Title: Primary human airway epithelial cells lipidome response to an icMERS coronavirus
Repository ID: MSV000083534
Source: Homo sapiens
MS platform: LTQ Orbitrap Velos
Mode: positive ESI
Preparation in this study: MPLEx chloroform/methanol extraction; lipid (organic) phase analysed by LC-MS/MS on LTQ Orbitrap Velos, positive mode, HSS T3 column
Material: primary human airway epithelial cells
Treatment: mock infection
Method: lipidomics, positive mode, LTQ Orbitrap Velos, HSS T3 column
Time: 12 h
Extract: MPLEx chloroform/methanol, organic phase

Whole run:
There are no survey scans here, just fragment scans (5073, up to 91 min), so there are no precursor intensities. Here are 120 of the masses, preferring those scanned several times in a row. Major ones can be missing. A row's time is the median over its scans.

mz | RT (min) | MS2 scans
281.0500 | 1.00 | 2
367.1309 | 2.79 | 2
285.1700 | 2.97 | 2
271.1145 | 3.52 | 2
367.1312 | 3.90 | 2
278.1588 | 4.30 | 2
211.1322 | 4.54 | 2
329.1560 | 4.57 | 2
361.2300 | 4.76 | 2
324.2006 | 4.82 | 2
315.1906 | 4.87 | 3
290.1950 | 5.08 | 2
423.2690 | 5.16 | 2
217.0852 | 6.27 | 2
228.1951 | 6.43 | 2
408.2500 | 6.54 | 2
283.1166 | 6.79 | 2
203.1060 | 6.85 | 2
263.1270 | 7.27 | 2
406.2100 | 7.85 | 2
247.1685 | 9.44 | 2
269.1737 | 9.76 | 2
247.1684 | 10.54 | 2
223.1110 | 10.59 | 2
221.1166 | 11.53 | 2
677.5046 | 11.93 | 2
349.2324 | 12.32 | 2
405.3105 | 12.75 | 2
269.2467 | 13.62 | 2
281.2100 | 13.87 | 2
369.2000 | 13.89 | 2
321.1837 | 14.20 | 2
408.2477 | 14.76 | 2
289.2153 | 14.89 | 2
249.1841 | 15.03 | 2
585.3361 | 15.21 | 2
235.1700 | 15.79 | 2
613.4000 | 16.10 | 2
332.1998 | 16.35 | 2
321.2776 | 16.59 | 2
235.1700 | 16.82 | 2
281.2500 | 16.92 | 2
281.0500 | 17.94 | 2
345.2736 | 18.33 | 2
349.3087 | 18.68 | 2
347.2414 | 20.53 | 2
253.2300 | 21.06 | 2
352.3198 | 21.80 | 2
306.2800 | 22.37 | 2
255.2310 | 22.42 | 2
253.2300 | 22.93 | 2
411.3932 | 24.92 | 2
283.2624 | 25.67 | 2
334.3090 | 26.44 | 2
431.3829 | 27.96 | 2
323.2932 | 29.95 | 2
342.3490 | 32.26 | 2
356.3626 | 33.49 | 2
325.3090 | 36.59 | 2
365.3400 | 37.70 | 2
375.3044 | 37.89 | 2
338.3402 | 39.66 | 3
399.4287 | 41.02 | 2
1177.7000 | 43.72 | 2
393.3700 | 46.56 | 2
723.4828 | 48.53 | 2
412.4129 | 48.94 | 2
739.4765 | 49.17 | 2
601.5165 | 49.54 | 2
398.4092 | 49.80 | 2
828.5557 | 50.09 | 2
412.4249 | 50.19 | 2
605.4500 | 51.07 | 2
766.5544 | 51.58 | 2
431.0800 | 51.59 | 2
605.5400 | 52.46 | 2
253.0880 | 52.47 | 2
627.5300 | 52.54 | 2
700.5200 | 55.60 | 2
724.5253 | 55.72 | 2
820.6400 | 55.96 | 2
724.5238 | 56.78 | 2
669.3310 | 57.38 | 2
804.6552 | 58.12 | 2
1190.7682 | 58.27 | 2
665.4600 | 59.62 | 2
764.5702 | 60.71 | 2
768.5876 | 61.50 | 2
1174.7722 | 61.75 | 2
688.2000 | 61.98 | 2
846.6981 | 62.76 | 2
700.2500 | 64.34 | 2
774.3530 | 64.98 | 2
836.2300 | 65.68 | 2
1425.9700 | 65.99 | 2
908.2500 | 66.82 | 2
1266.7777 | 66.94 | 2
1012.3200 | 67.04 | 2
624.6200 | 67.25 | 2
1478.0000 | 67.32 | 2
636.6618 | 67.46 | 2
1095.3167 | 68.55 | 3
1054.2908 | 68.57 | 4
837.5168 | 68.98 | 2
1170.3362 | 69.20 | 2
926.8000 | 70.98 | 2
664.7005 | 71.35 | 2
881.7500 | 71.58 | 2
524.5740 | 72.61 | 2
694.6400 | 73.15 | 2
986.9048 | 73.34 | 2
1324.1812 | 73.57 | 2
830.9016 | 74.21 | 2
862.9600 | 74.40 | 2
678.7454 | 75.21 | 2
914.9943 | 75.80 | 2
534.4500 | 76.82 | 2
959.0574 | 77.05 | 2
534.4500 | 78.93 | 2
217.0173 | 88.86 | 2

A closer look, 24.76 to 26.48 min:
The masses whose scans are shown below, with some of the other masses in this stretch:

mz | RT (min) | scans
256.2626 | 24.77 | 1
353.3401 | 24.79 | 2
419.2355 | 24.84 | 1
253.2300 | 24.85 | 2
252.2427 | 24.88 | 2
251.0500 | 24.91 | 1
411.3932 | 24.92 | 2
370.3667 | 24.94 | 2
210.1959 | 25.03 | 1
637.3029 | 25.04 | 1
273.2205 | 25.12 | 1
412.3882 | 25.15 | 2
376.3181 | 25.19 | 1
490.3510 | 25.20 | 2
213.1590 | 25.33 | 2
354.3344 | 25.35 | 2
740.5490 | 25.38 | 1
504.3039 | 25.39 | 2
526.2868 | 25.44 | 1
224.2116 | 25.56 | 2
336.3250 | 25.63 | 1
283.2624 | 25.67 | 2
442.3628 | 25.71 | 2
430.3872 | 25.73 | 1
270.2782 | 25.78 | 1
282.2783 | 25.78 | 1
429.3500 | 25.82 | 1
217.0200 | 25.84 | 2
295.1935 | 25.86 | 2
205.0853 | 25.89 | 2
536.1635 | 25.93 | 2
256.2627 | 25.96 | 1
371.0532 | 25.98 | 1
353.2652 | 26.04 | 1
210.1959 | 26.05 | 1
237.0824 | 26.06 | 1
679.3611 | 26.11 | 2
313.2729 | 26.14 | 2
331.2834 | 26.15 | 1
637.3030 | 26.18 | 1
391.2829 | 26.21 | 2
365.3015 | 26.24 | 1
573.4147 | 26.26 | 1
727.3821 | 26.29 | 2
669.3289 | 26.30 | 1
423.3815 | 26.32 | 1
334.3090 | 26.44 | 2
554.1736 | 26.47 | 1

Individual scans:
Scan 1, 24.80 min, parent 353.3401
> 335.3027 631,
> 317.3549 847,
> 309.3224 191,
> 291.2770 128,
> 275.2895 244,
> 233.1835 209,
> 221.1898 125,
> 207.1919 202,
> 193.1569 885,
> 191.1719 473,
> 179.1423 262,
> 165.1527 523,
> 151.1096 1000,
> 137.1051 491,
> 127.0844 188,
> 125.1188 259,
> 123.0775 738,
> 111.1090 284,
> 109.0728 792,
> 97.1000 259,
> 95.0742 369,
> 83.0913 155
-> Ion formula C23H45O2+; adduct and structure open. This scan alone may not settle the call. Some main peaks are unassigned, so the spectrum may be mixed.

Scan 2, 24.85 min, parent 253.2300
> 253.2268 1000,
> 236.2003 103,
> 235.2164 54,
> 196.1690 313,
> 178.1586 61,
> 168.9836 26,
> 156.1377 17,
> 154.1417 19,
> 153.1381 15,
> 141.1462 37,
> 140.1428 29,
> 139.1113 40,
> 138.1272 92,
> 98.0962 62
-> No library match. No confident formula.

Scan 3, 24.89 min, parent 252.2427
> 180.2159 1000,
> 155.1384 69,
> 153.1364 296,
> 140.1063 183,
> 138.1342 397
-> Ion formula C15H30N3+; adduct and structure open. This scan alone may not settle the call. Some main peaks are unassigned, so the spectrum may be mixed.

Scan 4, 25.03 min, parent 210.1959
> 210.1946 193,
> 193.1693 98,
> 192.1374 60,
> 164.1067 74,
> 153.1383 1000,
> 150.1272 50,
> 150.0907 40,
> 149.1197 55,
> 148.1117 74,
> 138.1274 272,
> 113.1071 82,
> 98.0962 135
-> Ion C12H24N3+, likely [M+H]+ of C12H23N3; structure open.
Peak assignments: 98.0962: C6H12N+; 113.1071: C6H13N2+ (C6H11N lost); 138.1274: C9H16N+ (C3H8N2 lost); 150.1272: C10H16N+ (C2H8N2 lost); 153.1383: C9H17N2+ (C3H7N lost); 193.1693: C12H21N2+ (NH3 lost); 210.1946: precursor

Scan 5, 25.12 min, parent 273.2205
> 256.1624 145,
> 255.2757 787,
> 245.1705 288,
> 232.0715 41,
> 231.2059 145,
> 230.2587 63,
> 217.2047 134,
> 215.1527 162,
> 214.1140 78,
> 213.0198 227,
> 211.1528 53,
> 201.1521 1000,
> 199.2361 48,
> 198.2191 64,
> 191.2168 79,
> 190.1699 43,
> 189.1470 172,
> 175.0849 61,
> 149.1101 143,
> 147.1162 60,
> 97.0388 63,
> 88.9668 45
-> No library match. No confident formula. Small ions: 147.1162 C11H15+.

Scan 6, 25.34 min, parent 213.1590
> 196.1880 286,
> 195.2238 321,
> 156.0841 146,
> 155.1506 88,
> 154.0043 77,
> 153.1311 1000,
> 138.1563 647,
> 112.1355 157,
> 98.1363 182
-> Ion formula C11H21N2O2+; adduct and structure open. This scan alone may not settle the call. Some main peaks are unassigned, so the spectrum may be mixed.

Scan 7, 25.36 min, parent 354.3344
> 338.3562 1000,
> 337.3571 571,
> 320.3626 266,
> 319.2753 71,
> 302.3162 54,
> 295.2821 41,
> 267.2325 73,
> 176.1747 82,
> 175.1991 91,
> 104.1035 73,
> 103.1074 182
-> Ion formula probably C22H44NO2+. Some main peaks are unassigned, so the spectrum may be mixed.

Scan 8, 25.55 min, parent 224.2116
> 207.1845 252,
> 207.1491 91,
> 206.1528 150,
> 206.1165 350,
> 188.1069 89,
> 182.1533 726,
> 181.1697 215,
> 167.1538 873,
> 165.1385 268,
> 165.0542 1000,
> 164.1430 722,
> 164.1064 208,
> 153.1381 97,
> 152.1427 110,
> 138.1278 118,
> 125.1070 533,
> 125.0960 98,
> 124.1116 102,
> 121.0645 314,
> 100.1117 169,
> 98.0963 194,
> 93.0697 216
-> Ion formula probably C13H26N3+. The call may need more than this one scan.
Peak assignments: 93.0697: C7H9+; 98.0963: C6H12N+; 100.1117: C6H14N+; 124.1116: C8H14N+; 125.1070: C7H13N2+ (C6H13N lost); 138.1278: C9H16N+ (C4H10N2 lost); 152.1427: C10H18N+ (C3H8N2 lost); 153.1381: C9H17N2+ (C4H9N lost); 164.1430: C11H18N+ (C2H8N2 lost); 165.1385: C10H17N2+ (C3H9N lost); 167.1538: C10H19N2+ (C3H7N lost); 181.1697: C11H21N2+ (C2H5N lost); 207.1845: C13H23N2+ (NH3 lost)

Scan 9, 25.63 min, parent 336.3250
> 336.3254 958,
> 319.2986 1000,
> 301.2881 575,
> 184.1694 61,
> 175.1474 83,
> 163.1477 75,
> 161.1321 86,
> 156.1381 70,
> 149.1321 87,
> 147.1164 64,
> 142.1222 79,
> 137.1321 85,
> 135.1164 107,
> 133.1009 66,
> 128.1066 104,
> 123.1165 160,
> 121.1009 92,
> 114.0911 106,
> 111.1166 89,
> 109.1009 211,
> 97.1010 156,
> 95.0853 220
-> Tentatively the lipid FA 22:2 amide (C22H41NO, [M+H]+).
Peak assignments: 95.0853: C7H11+; 97.1010: C7H13+; 109.1009: C8H13+; 111.1166: C8H15+; 114.0911: C6H12NO+; 121.1009: C9H13+; 123.1165: C9H15+; 128.1066: C7H14NO+; 133.1009: C10H13+; 135.1164: C10H15+; 137.1321: C10H17+; 142.1222: C8H16NO+; 147.1164: C11H15+; 149.1321: C11H17+; 156.1381: C9H18NO+; 161.1321: C12H17+; 163.1477: C12H19+; 175.1474: C13H19+; 184.1694: C11H22NO+; 301.2881: C22H37+ (H2O + NH3 lost); 319.2986: C22H39O+ (NH3 lost); 336.3254: precursor

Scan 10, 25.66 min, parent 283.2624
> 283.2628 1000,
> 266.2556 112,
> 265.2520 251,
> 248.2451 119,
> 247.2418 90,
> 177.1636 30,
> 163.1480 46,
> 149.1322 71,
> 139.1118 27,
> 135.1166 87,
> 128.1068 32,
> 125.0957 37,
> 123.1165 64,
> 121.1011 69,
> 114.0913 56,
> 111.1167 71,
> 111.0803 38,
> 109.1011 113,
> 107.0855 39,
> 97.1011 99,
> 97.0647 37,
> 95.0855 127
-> Ion C18H35O2+, likely [M+H]+ of C18H34O2; structure open.
Peak assignments: 95.0855: C7H11+; 97.0647: C6H9O+; 97.1011: C7H13+; 107.0855: C8H11+; 109.1011: C8H13+; 111.0803: C7H11O+; 111.1167: C8H15+; 121.1011: C9H13+; 123.1165: C9H15+; 125.0957: C8H13O+; 135.1166: C10H15+; 139.1118: C9H15O+; 149.1322: C11H17+; 247.2418: C18H31+ (2 H2O lost); 265.2520: C18H33O+ (H2O lost); 283.2628: precursor

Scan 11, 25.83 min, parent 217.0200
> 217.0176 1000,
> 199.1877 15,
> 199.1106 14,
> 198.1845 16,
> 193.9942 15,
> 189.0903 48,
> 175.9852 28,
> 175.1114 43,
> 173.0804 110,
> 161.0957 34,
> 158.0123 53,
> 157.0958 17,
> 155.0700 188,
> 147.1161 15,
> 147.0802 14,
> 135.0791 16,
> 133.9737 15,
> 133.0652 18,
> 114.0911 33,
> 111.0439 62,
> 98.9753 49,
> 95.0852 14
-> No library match. No confident formula.

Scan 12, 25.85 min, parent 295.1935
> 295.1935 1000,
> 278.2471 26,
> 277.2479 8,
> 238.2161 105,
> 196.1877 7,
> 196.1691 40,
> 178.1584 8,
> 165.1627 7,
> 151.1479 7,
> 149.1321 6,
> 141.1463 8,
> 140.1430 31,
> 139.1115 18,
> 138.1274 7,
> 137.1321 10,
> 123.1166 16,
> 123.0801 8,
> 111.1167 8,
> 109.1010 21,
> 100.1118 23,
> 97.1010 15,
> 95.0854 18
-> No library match. No confident formula. Small ions: 165.1627 C12H21+, 151.1479 C11H19+, 149.1321 C11H17+, 140.1430 C9H18N+, 138.1274 C9H16N+, 137.1321 C10H17+, 123.1166 C9H15+, 111.1167 C8H15+, 109.1010 C8H13+, 100.1118 C6H14N+, 97.1010 C7H13+, 95.0854 C7H11+.

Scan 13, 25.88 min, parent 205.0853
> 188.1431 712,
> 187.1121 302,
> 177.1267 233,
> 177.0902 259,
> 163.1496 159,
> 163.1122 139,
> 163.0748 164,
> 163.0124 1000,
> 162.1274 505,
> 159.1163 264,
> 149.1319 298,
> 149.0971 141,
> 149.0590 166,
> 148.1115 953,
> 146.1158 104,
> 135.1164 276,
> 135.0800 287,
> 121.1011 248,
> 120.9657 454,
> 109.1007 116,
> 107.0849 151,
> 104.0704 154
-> Ion formula probably C12H13O3+. The call may need more than this one scan.

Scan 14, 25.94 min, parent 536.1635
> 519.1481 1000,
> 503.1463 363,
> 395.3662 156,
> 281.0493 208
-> Likely siloxane background ion. This scan alone may not settle the call.

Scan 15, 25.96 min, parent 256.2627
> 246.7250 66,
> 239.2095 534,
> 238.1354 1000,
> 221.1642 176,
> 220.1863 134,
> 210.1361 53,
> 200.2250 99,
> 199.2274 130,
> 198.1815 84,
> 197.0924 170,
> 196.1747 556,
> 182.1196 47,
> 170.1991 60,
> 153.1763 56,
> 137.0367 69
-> Ion formula probably C16H34NO+. Some main peaks are unassigned, so the spectrum may be mixed.

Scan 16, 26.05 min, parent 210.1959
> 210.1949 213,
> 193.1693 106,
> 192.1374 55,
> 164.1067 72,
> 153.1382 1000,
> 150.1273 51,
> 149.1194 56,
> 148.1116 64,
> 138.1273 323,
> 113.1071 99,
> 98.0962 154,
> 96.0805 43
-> Ion C12H24N3+, likely [M+H]+ of C12H23N3; structure open.
Peak assignments: 96.0805: C6H10N+; 98.0962: C6H12N+; 113.1071: C6H13N2+ (C6H11N lost); 138.1273: C9H16N+ (C3H8N2 lost); 150.1273: C10H16N+ (C2H8N2 lost); 153.1382: C9H17N2+ (C3H7N lost); 193.1693: C12H21N2+ (NH3 lost); 210.1949: precursor

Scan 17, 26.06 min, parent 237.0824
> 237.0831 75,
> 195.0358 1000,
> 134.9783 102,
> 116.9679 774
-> Likely inorganic or metal-containing ion.

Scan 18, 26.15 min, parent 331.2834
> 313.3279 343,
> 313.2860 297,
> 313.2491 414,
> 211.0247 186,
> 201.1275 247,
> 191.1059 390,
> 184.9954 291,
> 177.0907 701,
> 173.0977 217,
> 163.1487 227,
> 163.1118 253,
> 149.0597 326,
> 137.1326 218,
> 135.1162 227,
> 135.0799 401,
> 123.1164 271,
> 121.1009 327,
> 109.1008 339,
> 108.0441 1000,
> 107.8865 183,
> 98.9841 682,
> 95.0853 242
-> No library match. No confident formula. Small ions: 123.1164 C9H15+, 121.1009 C9H13+, 109.1008 C8H13+, 108.0441 C6H6NO+, 95.0853 C7H11+.

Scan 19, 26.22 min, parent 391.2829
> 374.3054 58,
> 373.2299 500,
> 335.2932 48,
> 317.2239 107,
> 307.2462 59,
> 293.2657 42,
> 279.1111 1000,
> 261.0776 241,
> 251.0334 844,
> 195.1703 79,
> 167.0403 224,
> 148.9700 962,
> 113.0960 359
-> Ion formula probably C24H39O4+. Some main peaks are unassigned, so the spectrum may be mixed.

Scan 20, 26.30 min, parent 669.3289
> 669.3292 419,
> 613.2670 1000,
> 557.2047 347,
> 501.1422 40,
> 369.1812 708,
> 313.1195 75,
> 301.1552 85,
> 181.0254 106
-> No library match. Formula candidates: C41H46N2NaO5+ 0.15. Neutral losses: C4H8 to 613.2670.

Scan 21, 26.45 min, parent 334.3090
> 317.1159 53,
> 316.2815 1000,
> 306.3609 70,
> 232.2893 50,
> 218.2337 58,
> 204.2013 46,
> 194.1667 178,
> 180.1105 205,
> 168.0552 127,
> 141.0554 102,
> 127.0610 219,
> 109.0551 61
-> Ion formula C22H40NO+; adduct and structure open. This scan alone may not settle the call. Some main peaks are unassigned, so the spectrum may be mixed.

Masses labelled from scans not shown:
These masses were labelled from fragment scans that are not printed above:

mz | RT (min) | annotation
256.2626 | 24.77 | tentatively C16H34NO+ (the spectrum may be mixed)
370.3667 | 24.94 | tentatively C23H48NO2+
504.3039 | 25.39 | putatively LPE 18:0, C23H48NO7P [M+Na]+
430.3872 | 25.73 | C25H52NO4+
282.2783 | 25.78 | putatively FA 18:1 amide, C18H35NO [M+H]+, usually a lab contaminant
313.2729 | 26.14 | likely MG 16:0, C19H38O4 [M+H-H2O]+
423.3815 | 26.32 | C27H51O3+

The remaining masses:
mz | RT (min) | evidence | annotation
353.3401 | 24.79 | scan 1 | probably C23H45O2+ (the spectrum may be mixed)
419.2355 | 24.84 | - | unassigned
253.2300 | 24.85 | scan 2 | unassigned
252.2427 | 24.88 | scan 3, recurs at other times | probably C15H30N3+ (the spectrum may be mixed) (perhaps background, or a peak's tail)
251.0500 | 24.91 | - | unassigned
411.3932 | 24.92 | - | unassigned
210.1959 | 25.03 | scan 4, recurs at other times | probably C12H23N3 [M+H]+ (perhaps background, or a peak's tail)
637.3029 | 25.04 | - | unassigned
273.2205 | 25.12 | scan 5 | unassigned
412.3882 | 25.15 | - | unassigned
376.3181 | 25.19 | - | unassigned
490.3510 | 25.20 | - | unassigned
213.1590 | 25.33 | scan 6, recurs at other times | probably C11H21N2O2+ (the spectrum may be mixed) (perhaps background, or a peak's tail)
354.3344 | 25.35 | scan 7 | tentatively C22H44NO2+ (the spectrum may be mixed)
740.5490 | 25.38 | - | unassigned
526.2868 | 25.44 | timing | probably [M+2Na-H]+ of the molecule that gives 504.3039 (putatively LPE 18:0)
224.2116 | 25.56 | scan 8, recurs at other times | tentatively C13H26N3+ (perhaps background, or a peak's tail)
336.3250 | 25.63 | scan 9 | tentatively FA 22:2 amide, C22H41NO [M+H]+, usually a lab contaminant
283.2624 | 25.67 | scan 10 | probably C18H34O2 [M+H]+
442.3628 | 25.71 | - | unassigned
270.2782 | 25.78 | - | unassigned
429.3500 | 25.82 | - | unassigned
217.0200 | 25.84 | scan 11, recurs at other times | unassigned (perhaps background, or a peak's tail)
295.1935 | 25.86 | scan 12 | unassigned
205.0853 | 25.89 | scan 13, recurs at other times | tentatively C12H13O3+ (perhaps background, or a peak's tail)
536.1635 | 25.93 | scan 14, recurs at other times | probably a siloxane background ion (perhaps background, or a peak's tail)
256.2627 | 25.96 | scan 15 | tentatively C16H34NO+ (the spectrum may be mixed)
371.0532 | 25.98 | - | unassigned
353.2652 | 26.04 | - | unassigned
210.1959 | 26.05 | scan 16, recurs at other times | probably C12H23N3 [M+H]+ (perhaps background, or a peak's tail)
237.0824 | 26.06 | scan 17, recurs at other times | probably an inorganic or metal-containing ion (perhaps background, or a peak's tail)
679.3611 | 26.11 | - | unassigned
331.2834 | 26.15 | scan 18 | unassigned
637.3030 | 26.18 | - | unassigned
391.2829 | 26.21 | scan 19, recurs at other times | tentatively C24H39O4+ (the spectrum may be mixed) (perhaps background, or a peak's tail)
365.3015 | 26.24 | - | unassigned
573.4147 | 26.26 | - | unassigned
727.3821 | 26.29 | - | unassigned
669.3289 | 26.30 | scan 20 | unassigned
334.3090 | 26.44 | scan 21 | probably C22H40NO+ (the spectrum may be mixed)
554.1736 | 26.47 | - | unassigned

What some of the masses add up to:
- At 25.39 min, 2 masses probably come from one molecule, putatively LPE 18:0 (C23H48NO7P): 504.3039 [M+Na]+ and 526.2868 [M+2Na-H]+.